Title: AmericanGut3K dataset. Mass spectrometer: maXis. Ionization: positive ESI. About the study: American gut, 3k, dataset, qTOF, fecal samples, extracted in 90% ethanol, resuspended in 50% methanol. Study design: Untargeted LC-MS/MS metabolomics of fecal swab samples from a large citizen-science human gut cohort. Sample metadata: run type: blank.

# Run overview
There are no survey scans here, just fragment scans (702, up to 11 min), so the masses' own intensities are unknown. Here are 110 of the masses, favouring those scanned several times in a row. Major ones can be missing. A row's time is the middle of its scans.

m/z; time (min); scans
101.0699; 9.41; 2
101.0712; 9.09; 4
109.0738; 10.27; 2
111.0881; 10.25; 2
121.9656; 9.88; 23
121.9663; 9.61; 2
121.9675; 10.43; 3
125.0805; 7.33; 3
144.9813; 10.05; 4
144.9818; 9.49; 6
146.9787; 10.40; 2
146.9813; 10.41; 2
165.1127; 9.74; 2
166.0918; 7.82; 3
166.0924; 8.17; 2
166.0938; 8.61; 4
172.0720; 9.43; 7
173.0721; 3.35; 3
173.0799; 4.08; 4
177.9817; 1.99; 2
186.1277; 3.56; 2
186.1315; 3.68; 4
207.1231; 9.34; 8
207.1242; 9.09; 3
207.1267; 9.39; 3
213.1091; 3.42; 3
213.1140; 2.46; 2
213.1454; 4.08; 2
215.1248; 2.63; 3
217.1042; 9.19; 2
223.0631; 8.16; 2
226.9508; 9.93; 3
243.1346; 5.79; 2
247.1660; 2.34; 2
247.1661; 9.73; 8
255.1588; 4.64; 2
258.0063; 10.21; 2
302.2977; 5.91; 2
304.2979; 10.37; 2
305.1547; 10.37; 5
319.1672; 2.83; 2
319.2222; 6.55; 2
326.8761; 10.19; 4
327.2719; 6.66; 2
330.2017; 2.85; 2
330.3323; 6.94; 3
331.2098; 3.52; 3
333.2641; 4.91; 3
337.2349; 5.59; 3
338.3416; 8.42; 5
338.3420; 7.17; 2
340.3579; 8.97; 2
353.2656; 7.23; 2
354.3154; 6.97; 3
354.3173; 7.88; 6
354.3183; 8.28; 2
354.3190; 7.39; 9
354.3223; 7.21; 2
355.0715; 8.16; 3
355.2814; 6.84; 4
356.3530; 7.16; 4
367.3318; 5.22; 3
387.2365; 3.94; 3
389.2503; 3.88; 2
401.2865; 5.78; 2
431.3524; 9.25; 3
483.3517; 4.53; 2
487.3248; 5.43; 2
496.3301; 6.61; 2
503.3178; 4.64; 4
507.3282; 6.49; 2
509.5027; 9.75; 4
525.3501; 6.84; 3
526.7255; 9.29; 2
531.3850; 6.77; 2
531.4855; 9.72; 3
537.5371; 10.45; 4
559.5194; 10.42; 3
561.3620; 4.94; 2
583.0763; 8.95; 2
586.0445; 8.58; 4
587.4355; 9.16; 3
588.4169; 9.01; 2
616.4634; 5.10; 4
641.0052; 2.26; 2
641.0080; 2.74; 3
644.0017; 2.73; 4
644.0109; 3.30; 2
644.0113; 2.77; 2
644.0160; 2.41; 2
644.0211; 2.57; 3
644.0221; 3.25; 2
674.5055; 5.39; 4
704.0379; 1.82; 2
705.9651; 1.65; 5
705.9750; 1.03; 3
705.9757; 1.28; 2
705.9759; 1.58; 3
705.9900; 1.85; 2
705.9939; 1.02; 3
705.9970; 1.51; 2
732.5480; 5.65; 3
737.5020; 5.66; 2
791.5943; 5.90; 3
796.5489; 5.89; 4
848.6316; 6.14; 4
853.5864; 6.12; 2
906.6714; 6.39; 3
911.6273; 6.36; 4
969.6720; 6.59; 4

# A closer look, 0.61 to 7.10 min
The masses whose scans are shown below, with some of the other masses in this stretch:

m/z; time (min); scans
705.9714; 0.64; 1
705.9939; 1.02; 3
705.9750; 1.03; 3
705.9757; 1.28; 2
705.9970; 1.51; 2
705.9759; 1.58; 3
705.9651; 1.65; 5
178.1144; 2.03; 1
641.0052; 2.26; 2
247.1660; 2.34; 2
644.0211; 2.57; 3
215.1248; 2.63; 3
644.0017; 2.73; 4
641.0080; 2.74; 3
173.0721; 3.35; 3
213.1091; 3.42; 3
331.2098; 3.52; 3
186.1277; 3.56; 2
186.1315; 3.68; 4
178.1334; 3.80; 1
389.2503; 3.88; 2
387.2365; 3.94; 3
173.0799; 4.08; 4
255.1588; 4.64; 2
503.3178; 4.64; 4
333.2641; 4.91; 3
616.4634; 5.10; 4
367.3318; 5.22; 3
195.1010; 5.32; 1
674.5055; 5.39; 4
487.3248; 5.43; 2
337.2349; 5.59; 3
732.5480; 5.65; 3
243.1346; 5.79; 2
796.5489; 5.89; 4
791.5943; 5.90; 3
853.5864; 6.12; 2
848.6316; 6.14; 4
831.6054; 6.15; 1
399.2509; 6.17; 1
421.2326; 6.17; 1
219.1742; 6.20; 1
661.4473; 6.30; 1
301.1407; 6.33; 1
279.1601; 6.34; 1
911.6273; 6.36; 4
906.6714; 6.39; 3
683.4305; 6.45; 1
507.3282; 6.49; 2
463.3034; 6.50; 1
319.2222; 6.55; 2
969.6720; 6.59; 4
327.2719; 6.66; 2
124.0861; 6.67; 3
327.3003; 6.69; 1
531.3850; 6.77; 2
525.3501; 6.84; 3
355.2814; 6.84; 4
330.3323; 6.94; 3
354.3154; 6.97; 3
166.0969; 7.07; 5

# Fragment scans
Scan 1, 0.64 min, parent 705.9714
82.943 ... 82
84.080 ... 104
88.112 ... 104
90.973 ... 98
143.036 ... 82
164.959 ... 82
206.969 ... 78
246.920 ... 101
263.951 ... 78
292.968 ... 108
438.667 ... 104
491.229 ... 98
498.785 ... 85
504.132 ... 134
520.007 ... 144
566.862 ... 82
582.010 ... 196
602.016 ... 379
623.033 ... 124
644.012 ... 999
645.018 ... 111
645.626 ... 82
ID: By mass alone: 88.112 C5H14N+, 84.080 C5H10N+.

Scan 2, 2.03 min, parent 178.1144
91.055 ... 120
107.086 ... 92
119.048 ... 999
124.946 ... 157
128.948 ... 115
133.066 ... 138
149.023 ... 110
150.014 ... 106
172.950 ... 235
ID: No confident match or formula.

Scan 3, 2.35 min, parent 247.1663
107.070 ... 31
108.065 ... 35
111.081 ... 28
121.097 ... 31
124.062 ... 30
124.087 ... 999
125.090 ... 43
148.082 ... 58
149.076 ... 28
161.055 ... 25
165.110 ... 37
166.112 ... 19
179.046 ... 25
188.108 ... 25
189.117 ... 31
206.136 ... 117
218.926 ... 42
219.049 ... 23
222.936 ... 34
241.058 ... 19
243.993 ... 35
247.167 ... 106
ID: Tentative composition C12H19N6+. This spectrum alone may not be enough to confirm it. Confidence 0.63.
Annotated peaks:
124.087 C6H10N3+
247.167 precursor

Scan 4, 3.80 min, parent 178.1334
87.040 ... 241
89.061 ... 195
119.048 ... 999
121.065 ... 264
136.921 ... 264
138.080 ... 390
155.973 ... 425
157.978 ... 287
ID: Tentative composition C10H16N3+.

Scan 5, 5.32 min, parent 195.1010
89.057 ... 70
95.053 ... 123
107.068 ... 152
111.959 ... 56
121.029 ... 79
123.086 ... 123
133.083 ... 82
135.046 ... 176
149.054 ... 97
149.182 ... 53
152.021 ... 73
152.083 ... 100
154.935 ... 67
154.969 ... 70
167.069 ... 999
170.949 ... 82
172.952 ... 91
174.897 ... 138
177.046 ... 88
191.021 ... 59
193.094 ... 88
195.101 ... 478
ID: Ion C11H15O3+, likely [M+H]+ of C11H14O3; structure open. Confidence 0.93.
Annotated peaks:
121.029 C7H5O2+
167.069 C9H11O3+
195.101 precursor

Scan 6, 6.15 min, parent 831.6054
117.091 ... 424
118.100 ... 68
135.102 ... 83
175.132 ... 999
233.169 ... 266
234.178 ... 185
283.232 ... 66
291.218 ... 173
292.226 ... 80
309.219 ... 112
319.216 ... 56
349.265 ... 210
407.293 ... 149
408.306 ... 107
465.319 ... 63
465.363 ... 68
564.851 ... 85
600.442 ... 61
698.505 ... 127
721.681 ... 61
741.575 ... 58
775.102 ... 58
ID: Tentatively CC(O)COC(C)COC(C)COC(C)COC(C)COC(C)COC(C)COC(C)COC(C)COC(C)COC(C)COC(C)COC(C)COC(C)CO (C42H86O15, [M+H]+). Confidence 0.70. Class: Organooxygen compounds. A better scan would help confirm this.
Possible structures for C42H86O15 [M+H]+ (probability):
CC(O)COC(C)COC(C)COC(C)COC(C)COC(C)COC(C)COC(C)COC(C)COC(C)COC(C)COC(C)COC(C)COC(C)CO, p=70%
something else, p=30%
Annotated peaks:
117.091 C6H13O2+
135.102 C6H15O3+
175.132 C9H19O3+
309.219 C22H29O+
407.293 C28H39O2+
741.575 C39H81O12+

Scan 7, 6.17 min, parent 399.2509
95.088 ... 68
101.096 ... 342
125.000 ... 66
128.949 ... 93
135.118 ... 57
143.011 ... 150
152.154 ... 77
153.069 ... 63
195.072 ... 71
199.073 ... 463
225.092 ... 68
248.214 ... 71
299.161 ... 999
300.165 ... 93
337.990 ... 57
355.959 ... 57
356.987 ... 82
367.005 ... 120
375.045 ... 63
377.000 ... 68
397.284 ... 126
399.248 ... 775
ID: Tentatively Tri(butoxyethyl)phosphate, CCCCOCCOP(=O)(OCCOCCCC)OCCOCCCC (C18H39O7P, [M+H]+). Confidence 0.52. Class: Organic phosphoric acids and derivatives. A better scan would help confirm this.
Possible structures for C18H39O7P [M+H]+ (probability):
Tri(butoxyethyl)phosphate, CCCCOCCOP(=O)(OCCOCCCC)OCCOCCCC, p=61%
tris[1-(2-methylpropoxy)ethyl] phosphate, CC(C)COC(C)OP(=O)(OC(C)OCC(C)C)OC(C)OCC(C)C, p=11%
something else, p=28%
Annotated peaks:
101.096 C6H13O+
125.000 C2H6O4P+
153.069 C12H9+
199.073 C6H16O5P+
299.161 C12H28O6P+
399.248 precursor

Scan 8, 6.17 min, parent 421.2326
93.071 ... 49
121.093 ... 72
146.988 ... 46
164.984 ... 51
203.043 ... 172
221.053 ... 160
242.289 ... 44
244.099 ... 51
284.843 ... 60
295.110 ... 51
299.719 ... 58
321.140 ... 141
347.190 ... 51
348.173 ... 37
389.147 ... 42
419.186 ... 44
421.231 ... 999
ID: Elutes with scan 7, and the two masses fit one molecule, C18H39O7P, as [M+H]+ there and [M+Na]+ here. [M+Na]+ of C18H39O7P; a weak lead is Tri(butoxyethyl)phosphate, CCCCOCCOP(=O)(OCCOCCCC)OCCOCCCC or something close to it.

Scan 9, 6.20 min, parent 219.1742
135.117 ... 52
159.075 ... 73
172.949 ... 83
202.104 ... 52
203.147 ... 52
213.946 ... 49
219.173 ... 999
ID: Tentative composition C15H23O+. A better scan would help confirm this.

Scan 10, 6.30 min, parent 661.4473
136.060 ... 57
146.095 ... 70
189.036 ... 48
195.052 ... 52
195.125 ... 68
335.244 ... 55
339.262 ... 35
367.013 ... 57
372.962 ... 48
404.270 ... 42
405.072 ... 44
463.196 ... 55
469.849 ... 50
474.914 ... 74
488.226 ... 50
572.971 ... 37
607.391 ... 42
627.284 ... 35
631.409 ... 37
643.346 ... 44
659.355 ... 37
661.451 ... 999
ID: Tentative composition C35H65O11+. A better scan would help confirm this.

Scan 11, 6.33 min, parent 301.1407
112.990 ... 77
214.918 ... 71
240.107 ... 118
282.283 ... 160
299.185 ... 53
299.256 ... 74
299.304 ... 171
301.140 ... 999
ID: Tentative composition C16H22NaO4+. A better scan would help confirm this.

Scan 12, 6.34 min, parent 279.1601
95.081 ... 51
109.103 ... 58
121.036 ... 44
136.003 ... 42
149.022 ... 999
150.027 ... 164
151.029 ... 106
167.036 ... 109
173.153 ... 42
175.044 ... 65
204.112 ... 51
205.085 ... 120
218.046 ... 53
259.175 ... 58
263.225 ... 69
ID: Ion C16H23O4+, likely [M+H]+ of C16H22O4; structure open. Confidence 0.92. Class: Benzene and substituted derivatives. A better scan would help confirm this.
Annotated peaks:
149.022 C8H5O3+
205.085 C12H13O3+

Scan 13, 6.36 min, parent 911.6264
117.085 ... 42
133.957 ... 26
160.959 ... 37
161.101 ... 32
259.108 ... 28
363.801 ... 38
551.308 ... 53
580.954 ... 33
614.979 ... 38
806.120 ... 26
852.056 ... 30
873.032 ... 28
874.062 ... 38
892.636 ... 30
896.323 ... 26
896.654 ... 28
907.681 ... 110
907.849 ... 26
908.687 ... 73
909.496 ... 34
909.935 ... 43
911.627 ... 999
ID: Tentative composition C45H92NaO16+. This ion alone may not settle the call.

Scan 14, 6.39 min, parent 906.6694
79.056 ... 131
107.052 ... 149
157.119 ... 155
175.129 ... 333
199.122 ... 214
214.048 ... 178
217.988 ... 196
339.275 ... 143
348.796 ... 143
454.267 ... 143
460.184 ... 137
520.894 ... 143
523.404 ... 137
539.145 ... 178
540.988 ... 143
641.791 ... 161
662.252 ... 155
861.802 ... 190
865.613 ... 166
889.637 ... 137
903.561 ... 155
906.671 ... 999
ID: Tentative composition C45H96NO16+. A better scan would help confirm this. Some main peaks are unassigned, so the spectrum may be mixed.

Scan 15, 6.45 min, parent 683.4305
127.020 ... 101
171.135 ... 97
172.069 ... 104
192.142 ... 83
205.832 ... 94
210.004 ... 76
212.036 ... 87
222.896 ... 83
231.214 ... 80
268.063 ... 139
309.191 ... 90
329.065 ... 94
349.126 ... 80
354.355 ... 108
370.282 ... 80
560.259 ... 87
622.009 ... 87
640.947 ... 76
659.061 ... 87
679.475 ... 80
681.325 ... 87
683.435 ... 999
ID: Tentative composition C35H64NaO11+. This ion alone may not settle the call.

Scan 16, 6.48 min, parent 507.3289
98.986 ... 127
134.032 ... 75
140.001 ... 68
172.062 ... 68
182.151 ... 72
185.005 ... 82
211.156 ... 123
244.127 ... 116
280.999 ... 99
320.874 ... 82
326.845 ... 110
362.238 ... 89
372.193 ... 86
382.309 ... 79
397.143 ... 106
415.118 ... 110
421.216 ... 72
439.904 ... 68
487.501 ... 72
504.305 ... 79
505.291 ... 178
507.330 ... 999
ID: The ion is C27H48NaO7+. A better scan would help confirm this.

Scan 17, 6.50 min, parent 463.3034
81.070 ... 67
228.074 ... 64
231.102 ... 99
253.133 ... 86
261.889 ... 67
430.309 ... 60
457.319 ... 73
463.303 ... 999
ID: Tentative composition C25H44NaO6+. This ion alone may not settle the call.

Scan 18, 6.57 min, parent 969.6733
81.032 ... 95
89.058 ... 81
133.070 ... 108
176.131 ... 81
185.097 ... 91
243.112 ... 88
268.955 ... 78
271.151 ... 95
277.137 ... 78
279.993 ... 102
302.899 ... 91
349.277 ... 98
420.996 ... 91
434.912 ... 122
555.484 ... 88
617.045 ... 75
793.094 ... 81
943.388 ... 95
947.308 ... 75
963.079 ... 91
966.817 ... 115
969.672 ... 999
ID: Tentative composition C48H98NaO17+. This ion alone may not settle the call.

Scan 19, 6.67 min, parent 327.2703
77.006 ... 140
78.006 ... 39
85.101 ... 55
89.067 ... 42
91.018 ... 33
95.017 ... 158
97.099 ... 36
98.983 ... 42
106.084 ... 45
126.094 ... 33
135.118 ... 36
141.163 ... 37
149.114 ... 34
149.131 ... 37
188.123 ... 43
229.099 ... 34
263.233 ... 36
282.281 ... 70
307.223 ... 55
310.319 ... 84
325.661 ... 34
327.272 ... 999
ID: By mass alone: 141.163 C10H21+, 85.101 C6H13+.

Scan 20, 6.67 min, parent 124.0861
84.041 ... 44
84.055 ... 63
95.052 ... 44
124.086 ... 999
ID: The ion is C6H10N3+. A better scan would help confirm this.

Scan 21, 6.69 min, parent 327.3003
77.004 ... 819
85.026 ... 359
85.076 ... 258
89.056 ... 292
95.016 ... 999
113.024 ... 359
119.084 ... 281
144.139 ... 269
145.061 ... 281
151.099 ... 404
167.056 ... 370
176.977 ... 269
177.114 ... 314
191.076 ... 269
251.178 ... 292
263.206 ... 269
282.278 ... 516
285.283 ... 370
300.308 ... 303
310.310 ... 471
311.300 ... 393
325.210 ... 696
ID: Mass differences fit CH3NO to 282.278. By mass alone: 144.139 C8H18NO+, 113.024 C5H5O3+, 85.076 C4H9N2+.

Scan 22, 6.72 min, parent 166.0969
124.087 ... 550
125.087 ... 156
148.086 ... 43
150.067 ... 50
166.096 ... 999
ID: Ion C8H12N3O+, likely [M+H]+ of C8H11N3O; structure open. Confidence 0.98. Class: Organonitrogen compounds.
Possible structures for C8H11N3O [M+H]+ (probability):
N-(4,6-dimethylpyrimidin-2-yl)acetamide, CC(=O)Nc1nc(C)cc(C)n1, p=5%
N-(2,5-dimethylpyrimidin-4-yl)acetamide, CC(=O)Nc1nc(C)ncc1C (in silico), p=5%
something else, p=90%
Annotated peaks:
124.087 C6H10N3+
148.086 C8H10N3+
166.096 precursor

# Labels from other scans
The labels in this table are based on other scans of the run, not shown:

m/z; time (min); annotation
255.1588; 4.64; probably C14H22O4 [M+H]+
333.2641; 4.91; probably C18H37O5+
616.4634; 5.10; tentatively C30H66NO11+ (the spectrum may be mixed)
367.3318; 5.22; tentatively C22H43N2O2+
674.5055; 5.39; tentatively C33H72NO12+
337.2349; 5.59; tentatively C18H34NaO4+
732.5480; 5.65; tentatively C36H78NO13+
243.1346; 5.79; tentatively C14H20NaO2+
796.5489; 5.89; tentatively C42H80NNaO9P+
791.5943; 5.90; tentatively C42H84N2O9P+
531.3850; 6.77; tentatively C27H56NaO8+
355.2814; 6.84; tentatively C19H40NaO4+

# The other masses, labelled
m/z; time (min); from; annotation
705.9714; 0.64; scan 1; unassigned
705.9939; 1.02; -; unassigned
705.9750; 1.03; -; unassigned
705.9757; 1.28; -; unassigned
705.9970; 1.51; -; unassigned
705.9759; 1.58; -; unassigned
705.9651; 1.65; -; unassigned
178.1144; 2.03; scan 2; unassigned
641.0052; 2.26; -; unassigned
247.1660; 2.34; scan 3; tentatively C12H19N6+
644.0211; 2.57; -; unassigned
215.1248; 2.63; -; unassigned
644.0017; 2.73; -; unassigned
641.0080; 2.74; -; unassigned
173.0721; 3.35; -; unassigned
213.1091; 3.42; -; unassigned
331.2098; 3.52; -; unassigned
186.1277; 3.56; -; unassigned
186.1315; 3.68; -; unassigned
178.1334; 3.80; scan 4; tentatively C10H16N3+
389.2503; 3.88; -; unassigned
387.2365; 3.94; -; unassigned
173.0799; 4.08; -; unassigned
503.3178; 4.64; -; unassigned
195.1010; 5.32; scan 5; probably C11H14O3 [M+H]+
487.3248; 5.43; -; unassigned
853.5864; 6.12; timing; probably [M+Na]+ of the molecule that gives 831.6054 (C42H86O15), usually a lab contaminant
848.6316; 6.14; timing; probably [M+NH4]+ of the molecule that gives 831.6054 (C42H86O15), usually a lab contaminant
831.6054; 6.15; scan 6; tentatively CC(O)COC(C)COC(C)COC(C)COC(C)COC(C)COC(C)COC(C)COC(C)COC(C)COC(C)COC(C)COC(C)COC(C)CO, C42H86O15 [M+H]+, usually a lab contaminant
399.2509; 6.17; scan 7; tentatively Tri(butoxyethyl)phosphate, C18H39O7P [M+H]+, usually a lab contaminant
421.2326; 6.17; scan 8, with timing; probably [M+Na]+ of the molecule that gives 399.2509 (tentatively Tri(butoxyethyl)phosphate), usually a lab contaminant
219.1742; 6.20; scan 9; tentatively C15H23O+
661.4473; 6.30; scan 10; tentatively C35H65O11+
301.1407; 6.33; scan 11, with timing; probably [M+Na]+ of the molecule that gives 279.1601 (C16H22O4)
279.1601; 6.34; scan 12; probably C16H22O4 [M+H]+
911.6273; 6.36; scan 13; tentatively C45H92NaO16+
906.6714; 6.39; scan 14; tentatively C45H96NO16+ (the spectrum may be mixed)
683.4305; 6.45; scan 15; tentatively C35H64NaO11+
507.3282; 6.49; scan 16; probably C27H48NaO7+
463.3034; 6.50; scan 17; tentatively C25H44NaO6+
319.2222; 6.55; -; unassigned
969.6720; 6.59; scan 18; tentatively C48H98NaO17+
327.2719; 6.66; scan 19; unassigned
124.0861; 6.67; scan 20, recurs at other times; probably C6H10N3+ (perhaps background, or a peak's tail)
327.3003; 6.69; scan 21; unassigned
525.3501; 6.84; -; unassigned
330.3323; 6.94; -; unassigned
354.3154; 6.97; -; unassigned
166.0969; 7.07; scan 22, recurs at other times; probably C8H11N3O [M+H]+ (perhaps background, or a peak's tail)

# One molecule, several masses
- At 6.15 min, 3 masses probably come from one molecule, tentatively CC(O)COC(C)COC(C)COC(C)COC(C)COC(C)COC(C)COC(C)COC(C)COC(C)COC(C)COC(C)COC(C)COC(C)CO (C42H86O15), usually a lab contaminant: 831.6054 [M+H]+, 853.5864 [M+Na]+ and 848.6316 [M+NH4]+.
- At 6.17 min, 2 masses probably come from one molecule, tentatively Tri(butoxyethyl)phosphate (C18H39O7P), usually a lab contaminant: 399.2509 [M+H]+ and 421.2326 [M+Na]+.
- At 6.34 min, 2 masses probably come from one molecule, C16H22O4: 279.1601 [M+H]+ and 301.1407 [M+Na]+.